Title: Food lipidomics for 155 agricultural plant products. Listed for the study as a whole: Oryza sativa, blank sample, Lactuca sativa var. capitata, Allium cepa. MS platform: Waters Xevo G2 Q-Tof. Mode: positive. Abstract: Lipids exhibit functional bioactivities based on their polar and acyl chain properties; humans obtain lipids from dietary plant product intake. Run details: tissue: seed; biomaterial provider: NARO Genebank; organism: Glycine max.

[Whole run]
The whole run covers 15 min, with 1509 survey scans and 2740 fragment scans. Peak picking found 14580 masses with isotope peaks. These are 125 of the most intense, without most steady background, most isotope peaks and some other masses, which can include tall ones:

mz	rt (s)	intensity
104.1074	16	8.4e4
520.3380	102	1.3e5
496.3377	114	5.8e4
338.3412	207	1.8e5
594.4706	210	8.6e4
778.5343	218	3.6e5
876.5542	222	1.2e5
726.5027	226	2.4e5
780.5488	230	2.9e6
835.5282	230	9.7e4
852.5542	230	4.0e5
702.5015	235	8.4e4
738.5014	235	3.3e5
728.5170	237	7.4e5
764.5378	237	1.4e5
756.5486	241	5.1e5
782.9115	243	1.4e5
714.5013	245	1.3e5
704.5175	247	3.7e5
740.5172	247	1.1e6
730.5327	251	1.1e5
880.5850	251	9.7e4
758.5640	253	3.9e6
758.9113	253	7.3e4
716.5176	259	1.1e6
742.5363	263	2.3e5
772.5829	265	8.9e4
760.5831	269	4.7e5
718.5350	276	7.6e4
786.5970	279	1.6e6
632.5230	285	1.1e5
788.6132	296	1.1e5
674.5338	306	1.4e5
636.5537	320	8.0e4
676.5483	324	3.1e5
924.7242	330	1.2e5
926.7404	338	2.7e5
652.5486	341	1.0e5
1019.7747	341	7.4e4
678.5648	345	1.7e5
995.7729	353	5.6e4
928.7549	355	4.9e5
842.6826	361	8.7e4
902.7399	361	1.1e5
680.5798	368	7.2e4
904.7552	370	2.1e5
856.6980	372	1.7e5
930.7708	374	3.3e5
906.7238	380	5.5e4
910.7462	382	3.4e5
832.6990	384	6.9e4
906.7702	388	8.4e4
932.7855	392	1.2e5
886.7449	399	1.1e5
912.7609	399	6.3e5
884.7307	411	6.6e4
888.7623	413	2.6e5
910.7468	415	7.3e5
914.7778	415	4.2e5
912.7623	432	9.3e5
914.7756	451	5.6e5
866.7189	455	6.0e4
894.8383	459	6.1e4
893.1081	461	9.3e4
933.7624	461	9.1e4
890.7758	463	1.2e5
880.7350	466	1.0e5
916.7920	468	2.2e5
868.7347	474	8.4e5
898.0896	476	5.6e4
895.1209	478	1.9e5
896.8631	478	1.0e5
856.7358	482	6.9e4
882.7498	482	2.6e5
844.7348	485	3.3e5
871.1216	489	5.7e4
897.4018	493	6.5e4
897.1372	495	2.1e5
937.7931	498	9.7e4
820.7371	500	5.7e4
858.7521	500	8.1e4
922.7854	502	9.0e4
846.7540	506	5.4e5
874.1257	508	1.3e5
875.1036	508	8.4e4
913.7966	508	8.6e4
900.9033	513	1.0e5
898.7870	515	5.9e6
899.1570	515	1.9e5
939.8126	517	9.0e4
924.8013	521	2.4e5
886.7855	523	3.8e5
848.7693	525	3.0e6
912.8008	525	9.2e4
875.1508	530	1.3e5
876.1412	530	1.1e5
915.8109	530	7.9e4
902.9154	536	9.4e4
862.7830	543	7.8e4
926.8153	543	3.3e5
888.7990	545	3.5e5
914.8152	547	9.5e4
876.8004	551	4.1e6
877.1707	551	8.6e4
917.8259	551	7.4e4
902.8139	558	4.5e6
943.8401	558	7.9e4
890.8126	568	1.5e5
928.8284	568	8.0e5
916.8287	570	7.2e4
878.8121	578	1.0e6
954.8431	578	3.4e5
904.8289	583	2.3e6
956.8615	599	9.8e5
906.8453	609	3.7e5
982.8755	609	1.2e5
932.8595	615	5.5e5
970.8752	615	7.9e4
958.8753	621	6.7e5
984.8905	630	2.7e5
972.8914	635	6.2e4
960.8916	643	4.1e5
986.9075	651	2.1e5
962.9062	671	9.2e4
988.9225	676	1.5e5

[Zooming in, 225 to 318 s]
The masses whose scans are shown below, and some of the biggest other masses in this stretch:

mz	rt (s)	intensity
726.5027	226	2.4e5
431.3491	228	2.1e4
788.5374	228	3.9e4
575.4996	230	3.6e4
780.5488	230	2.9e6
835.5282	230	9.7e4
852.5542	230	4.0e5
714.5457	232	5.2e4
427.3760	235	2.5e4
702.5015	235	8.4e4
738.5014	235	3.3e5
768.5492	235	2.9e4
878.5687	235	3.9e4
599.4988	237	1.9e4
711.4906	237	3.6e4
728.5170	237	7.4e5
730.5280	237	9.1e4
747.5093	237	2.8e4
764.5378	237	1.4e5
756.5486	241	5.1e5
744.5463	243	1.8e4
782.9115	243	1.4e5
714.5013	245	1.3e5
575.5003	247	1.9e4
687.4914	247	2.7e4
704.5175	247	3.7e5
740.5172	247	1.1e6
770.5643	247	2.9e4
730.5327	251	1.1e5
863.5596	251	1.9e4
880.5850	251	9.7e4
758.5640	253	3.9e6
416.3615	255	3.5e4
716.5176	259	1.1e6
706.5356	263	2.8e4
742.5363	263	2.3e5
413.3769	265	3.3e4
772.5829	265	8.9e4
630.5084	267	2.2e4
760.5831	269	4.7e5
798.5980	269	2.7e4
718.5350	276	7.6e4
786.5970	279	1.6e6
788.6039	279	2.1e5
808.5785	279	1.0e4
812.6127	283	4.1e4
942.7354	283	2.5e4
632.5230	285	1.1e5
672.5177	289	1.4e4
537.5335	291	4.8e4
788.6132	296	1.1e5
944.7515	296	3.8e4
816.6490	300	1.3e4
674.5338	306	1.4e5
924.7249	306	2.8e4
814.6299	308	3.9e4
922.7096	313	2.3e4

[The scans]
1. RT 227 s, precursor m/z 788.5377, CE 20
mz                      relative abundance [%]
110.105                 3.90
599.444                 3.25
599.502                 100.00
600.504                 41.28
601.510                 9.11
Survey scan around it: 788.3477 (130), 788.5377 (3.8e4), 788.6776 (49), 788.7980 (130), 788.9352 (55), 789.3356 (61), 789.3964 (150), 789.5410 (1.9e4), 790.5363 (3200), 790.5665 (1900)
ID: Fragments are those of a phosphatidylglycerol (or its isomer BMP). Mass fits PG 36:4, C42H75O10P, as [M+NH4]+.
Assigned peaks: 599.502 C39H67O4+

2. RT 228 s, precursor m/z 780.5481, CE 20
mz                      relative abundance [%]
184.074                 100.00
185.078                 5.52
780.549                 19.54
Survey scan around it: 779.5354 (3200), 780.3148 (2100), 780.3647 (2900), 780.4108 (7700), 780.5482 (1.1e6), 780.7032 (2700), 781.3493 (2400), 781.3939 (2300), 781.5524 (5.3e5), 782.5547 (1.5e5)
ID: Likely formula C44H78NO8P ([M+H]+, ion C44H79NO8P+).
Assigned peaks: 184.074 C5H15NO4P+ | 780.549 C44H79NO8P+ (precursor)

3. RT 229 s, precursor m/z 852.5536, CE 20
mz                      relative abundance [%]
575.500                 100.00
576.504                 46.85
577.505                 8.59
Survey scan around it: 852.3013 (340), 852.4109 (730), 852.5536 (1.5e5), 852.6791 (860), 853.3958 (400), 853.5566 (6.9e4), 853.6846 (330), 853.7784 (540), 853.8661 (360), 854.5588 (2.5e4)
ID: [M+NH4]+ of PI 34:2, C43H79O13P (rule-based lipid annotation). Sum composition; the individual chains are not resolved.

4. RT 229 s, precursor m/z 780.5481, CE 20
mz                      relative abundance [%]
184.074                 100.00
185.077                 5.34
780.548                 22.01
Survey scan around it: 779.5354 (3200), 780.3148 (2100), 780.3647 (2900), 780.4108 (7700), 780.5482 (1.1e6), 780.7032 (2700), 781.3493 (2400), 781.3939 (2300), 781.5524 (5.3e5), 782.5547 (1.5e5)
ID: Likely formula C44H78NO8P ([M+H]+, ion C44H79NO8P+).
Assigned peaks: 184.074 C5H15NO4P+ | 780.548 C44H79NO8P+ (precursor)

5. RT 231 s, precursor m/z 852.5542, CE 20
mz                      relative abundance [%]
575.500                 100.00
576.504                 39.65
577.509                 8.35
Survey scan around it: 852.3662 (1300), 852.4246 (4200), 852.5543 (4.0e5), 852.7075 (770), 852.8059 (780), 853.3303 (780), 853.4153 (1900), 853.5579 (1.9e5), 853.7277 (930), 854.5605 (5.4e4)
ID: Level 3: PI 34:2 | C43H79O13P | [M+NH4]+. Sum composition; the individual chains are not resolved.

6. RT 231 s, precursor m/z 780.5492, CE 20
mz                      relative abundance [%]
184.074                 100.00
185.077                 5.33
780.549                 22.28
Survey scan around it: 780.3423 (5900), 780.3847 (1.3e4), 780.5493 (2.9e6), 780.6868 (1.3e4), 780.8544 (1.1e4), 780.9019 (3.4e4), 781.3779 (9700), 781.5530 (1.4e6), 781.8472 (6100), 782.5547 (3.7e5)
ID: Likely formula C44H78NO8P ([M+H]+, ion C44H79NO8P+).
Assigned peaks: 184.074 C5H15NO4P+ | 780.549 C44H79NO8P+ (precursor)

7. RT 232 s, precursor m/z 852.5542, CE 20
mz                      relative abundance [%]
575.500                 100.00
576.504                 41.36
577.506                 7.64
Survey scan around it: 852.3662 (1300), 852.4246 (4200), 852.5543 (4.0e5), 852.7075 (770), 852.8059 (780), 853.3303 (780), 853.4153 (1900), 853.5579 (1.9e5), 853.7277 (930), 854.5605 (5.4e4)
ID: Level 3: PI 34:2 | C43H79O13P | [M+NH4]+. Sum composition; the individual chains are not resolved.

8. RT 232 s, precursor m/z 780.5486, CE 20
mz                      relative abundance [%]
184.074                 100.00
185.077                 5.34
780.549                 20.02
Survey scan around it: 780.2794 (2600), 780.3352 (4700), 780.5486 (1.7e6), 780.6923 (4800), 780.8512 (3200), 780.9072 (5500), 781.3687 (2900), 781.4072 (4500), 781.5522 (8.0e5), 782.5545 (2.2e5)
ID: Likely formula C44H78NO8P ([M+H]+, ion C44H79NO8P+). Class: Glycerophospholipids.
Assigned peaks: 184.074 C5H15NO4P+ | 780.549 C44H79NO8P+ (precursor)

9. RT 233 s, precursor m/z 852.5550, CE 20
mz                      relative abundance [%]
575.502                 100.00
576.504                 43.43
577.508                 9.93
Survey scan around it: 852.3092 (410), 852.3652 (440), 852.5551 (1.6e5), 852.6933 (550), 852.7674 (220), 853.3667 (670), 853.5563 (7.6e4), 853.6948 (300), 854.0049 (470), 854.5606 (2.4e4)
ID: phosphatidylinositol; PI 34:2; C43H79O13P; [M+NH4]+. Sum composition; the individual chains are not resolved.
Assigned peaks: 575.502 C37H67O4+

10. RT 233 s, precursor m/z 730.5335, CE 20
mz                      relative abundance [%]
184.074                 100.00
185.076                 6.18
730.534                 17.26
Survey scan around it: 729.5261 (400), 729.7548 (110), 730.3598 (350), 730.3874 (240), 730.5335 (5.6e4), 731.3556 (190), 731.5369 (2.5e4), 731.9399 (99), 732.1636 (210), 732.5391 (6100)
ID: Likely formula C40H76NO8P ([M+H]+, ion C40H77NO8P+). Class: Glycerophospholipids.
Assigned peaks: 184.074 C5H15NO4P+ | 730.534 C40H77NO8P+ (precursor)

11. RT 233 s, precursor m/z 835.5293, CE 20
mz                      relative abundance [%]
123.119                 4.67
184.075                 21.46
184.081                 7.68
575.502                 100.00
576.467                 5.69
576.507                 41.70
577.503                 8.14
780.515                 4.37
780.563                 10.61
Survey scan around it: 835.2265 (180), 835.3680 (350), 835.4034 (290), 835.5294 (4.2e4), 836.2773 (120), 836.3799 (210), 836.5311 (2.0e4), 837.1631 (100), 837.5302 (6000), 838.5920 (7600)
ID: Elutes with scan 3, and together they fit one molecule, C43H79O13P, as [M+NH4]+ there and [M+H]+ here. The ion is then C43H80O13P+.
Assigned peaks: 575.502 C37H67O4+

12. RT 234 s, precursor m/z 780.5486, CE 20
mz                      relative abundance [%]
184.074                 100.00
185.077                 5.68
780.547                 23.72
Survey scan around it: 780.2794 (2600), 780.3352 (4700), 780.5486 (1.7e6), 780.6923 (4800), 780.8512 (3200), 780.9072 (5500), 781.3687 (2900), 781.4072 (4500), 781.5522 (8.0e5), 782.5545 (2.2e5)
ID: Likely formula C44H78NO8P ([M+H]+, ion C44H79NO8P+). Class: Glycerophospholipids.
Assigned peaks: 184.074 C5H15NO4P+ | 780.547 C44H79NO8P+ (precursor)

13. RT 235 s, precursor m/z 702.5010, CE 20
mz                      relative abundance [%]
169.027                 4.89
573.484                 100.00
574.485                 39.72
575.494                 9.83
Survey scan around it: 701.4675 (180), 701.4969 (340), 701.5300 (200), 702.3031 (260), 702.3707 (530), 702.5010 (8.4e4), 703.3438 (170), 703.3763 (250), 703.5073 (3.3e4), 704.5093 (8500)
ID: Ion formula C38H73NO8P+; adduct and structure open. Class: Glycerophospholipids.

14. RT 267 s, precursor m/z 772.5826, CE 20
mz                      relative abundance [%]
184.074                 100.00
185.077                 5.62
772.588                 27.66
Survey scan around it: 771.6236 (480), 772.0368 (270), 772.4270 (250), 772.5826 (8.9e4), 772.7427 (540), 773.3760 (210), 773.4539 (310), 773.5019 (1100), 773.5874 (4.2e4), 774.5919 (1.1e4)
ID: Tentative composition C43H83NO8P+.
Assigned peaks: 184.074 C5H15NO4P+ | 772.588 C43H83NO8P+ (precursor)

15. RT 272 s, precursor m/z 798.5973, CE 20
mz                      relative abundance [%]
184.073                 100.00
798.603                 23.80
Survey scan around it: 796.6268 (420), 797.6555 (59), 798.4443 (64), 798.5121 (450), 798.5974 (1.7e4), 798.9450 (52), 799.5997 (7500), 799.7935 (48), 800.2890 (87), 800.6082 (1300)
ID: Ion formula C45H85NO8P+; adduct and structure open. Class: Glycerophospholipids.
Assigned peaks: 184.073 C5H15NO4P+ | 798.603 C45H85NO8P+ (precursor)

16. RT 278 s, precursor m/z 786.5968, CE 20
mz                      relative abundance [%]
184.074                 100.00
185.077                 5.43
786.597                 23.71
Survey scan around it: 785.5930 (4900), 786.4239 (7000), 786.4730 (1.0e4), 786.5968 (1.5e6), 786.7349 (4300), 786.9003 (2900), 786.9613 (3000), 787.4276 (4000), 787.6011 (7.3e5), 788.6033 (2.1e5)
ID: Tentative composition C44H85NO8P+. Class: Glycerophospholipids.
Assigned peaks: 184.074 C5H15NO4P+ | 786.597 C44H85NO8P+ (precursor)

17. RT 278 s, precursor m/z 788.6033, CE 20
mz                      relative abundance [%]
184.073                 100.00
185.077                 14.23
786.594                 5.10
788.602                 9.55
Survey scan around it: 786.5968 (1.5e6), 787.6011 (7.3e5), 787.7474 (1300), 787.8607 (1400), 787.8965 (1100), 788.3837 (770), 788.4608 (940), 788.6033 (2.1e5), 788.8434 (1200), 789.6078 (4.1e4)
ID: Ion formula C44H85NO8P+; adduct and structure open. Class: Glycerophospholipids. What was isolated is the M+2 isotope of that ion.

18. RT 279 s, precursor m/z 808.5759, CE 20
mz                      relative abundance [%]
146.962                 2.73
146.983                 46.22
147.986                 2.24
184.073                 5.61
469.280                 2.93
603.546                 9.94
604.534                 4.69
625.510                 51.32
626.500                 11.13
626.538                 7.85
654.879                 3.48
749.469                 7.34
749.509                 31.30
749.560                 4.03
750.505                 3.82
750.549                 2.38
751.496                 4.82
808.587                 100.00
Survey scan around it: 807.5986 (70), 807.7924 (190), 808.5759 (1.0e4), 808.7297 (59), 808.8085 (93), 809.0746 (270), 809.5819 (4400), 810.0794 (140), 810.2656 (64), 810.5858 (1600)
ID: Tentative composition C44H84NNaO8P+. Class: Glycerophospholipids.
Assigned peaks: 146.983 C4H4O4P+ | 604.534 C38H70NO4+ | 749.509 C41H75NaO8P+ | 750.505 C40H74NNaO8P+ | 808.587 C44H84NNaO8P+ (precursor)

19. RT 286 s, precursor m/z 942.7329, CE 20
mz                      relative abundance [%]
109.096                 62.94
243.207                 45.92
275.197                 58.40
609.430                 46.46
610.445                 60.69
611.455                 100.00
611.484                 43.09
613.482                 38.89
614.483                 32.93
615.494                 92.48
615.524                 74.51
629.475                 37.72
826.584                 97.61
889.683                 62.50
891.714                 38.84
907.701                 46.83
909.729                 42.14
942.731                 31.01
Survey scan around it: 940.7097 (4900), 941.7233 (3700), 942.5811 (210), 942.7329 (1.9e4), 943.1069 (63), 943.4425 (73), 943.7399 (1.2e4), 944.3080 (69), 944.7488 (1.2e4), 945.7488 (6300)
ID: Tentative composition C55H101NNaO9+. This ion alone may not settle the call.
Assigned peaks: 275.197 C16H28NaO2+ | 609.430 C33H62NaO8+ | 610.445 C36H61NNaO5+ | 611.484 C34H68NaO7+ | 614.483 C38H64NO5+ | 615.494 C37H68NaO5+ | 942.731 C55H101NNaO9+ (precursor)

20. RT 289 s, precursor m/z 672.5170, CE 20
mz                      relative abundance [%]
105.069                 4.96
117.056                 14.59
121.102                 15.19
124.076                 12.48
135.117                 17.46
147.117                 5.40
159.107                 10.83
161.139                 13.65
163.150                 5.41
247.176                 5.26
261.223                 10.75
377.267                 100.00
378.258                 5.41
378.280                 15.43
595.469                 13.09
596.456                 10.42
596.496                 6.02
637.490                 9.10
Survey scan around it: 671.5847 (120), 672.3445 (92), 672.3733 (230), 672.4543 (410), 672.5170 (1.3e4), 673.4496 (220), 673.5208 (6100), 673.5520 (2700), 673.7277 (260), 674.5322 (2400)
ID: Tentative composition C41H70NO6+.
Assigned peaks: 105.069 C8H9+ | 117.056 C5H9O3+ | 121.102 C9H13+ | 135.117 C10H15+ | 147.117 C11H15+ | 261.223 C18H29O+ | 377.267 C23H37O4+ | 595.469 C39H63O4+

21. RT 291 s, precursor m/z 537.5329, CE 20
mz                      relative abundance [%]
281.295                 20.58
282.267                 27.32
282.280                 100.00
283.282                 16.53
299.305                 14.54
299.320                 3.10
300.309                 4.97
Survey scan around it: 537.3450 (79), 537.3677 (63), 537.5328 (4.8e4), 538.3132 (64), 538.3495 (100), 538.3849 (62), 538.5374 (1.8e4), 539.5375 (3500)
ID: [M+H]+ of C34H68N2O2; a weak lead is N-[2-(hexadecanoylamino)ethyl]hexadecanamide, CCCCCCCCCCCCCCCC(=O)NCCNC(=O)CCCCCCCCCCCCCCC or something close to it.
Assigned peaks: 281.295 C18H37N2+ | 282.280 C18H36NO+ | 299.305 C18H39N2O+

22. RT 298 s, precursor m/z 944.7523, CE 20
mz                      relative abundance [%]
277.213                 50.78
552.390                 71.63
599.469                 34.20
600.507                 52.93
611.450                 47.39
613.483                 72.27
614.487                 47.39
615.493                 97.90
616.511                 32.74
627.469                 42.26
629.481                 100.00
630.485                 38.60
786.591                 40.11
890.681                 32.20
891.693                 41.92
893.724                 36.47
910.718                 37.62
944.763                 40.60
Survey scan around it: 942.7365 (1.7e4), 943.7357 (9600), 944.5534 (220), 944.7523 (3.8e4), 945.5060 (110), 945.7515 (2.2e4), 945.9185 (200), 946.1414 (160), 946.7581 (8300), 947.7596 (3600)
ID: Tentative composition C57H102NO9+.
Assigned peaks: 552.390 C31H54NO7+ | 599.469 C38H63O5+ | 611.450 C35H63O8+ | 613.483 C39H65O5+ | 616.511 C35H70NO7+ | 629.481 C39H65O6+ | 786.591 C47H80NO8+ | 910.718 C56H96NO8+ | 944.763 C57H102NO9+ (precursor)

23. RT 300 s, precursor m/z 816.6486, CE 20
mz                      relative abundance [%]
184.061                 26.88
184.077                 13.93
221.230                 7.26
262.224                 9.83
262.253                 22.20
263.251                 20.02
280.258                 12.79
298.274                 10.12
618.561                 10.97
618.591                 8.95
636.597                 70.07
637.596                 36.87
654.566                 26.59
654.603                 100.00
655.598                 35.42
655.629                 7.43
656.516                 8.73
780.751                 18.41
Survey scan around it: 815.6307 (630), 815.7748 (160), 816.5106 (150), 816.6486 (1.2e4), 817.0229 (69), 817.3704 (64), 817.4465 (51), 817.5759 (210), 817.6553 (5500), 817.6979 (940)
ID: Probably HexCer 40:1;O4, C46H89NO10, as [M+H]+. A better scan would help confirm this.
Assigned peaks: 184.061 C8H10NO4+ | 184.077 C12H10NO+ | 262.253 C18H32N+ | 298.274 C18H36NO2+ | 636.597 C40H78NO4+ | 637.596 C44H77O2+ | 654.566 C39H76NO6+ | 654.603 C40H80NO5+ | 656.516 C37H70NO8+

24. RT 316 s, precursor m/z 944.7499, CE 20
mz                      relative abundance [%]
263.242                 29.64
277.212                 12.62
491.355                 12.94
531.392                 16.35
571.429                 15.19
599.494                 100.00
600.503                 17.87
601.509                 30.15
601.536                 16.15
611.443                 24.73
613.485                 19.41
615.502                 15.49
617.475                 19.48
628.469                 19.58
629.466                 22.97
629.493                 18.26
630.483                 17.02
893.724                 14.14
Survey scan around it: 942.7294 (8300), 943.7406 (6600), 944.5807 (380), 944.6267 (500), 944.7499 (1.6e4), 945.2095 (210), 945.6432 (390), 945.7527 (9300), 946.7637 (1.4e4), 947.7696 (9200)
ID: Tentative composition C57H102NO9+. A better scan would help confirm this.
Assigned peaks: 531.392 C29H55O8+ | 600.503 C38H66NO4+ | 613.485 C39H65O5+ | 615.502 C39H67O5+ | 617.475 C38H65O6+

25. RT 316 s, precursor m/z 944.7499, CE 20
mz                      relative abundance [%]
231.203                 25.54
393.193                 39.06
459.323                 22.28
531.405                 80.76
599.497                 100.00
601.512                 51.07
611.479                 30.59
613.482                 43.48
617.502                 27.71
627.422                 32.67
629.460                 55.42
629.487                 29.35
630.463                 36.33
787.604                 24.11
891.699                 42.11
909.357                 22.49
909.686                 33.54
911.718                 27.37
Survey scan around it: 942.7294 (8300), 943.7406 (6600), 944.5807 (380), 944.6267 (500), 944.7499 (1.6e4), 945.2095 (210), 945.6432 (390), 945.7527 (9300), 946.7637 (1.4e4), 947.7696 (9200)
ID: Tentative composition C57H102NO9+. A better scan would help confirm this.
Assigned peaks: 393.193 C21H29O7+ | 459.323 C32H43O2+ | 531.405 C33H55O5+ | 613.482 C39H65O5+ | 617.502 C35H69O8+ | 629.460 C35H65O9+ | 630.463 C34H64NO9+ | 787.604 C48H83O8+

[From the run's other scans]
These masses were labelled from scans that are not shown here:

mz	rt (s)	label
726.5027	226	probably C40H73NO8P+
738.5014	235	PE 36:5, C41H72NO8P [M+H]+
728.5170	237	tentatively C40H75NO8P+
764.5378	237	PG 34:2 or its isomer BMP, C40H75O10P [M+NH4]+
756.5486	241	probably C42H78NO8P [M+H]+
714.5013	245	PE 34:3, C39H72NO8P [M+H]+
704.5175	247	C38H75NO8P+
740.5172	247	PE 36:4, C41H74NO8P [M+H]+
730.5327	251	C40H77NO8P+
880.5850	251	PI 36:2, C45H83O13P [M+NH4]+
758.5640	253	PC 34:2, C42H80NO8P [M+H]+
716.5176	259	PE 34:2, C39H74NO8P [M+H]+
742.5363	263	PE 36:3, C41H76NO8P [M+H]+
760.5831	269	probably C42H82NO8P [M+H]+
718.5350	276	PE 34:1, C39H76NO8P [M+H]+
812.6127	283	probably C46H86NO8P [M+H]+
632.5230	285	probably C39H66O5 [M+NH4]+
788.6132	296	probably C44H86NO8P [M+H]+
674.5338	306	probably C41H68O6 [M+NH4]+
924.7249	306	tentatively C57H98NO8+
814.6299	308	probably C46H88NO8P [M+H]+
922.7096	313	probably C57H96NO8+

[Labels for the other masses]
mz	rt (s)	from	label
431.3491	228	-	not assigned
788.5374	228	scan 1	PG 36:4 or its isomer BMP, C42H75O10P [M+NH4]+
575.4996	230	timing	probably an in-source fragment of the molecule that gives 852.5542 (PI 34:2)
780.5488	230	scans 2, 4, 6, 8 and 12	probably C44H78NO8P [M+H]+
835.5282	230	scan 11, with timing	probably [M+H]+ of the molecule that gives 852.5542 (PI 34:2)
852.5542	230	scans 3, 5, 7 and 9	PI 34:2, C43H79O13P [M+NH4]+
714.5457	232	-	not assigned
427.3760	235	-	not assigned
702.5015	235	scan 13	C38H73NO8P+
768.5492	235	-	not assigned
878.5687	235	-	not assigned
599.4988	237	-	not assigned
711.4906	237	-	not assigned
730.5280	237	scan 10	probably C40H76NO8P [M+H]+
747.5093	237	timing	probably [M+H]+ of the molecule that gives 764.5378 (PG 34:2 or its isomer BMP)
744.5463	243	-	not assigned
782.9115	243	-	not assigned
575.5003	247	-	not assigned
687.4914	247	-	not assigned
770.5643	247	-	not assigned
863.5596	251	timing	probably [M+H]+ of the molecule that gives 880.5850 (PI 36:2)
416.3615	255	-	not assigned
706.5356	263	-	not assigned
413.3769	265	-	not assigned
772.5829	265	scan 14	tentatively C43H83NO8P+
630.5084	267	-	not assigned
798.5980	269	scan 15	C45H85NO8P+
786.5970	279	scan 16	tentatively C44H85NO8P+
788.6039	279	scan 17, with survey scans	probably an isotope peak of 786.5970
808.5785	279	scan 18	tentatively C44H84NNaO8P+
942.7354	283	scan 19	tentatively C55H101NNaO9+
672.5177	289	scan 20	tentatively C41H70NO6+
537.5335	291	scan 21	tentatively N-[2-(hexadecanoylamino)ethyl]hexadecanamide or an isomer, C34H68N2O2 [M+H]+, usually a lab contaminant
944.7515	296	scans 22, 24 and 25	tentatively C57H102NO9+
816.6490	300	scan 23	likely HexCer 40:1;O4, C46H89NO10 [M+H]+

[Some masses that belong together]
- At 230 s, 3 masses probably come from one molecule, PI 34:2 (C43H79O13P): 852.5542 [M+NH4]+, 835.5282 [M+H]+ and 575.4996 fragment.
- At 237 s, 2 masses probably come from one molecule, PG 34:2 or its isomer BMP (C40H75O10P): 764.5378 [M+NH4]+ and 747.5093 [M+H]+.
- At 251 s, 2 masses probably come from one molecule, PI 36:2 (C45H83O13P): 880.5850 [M+NH4]+ and 863.5596 [M+H]+.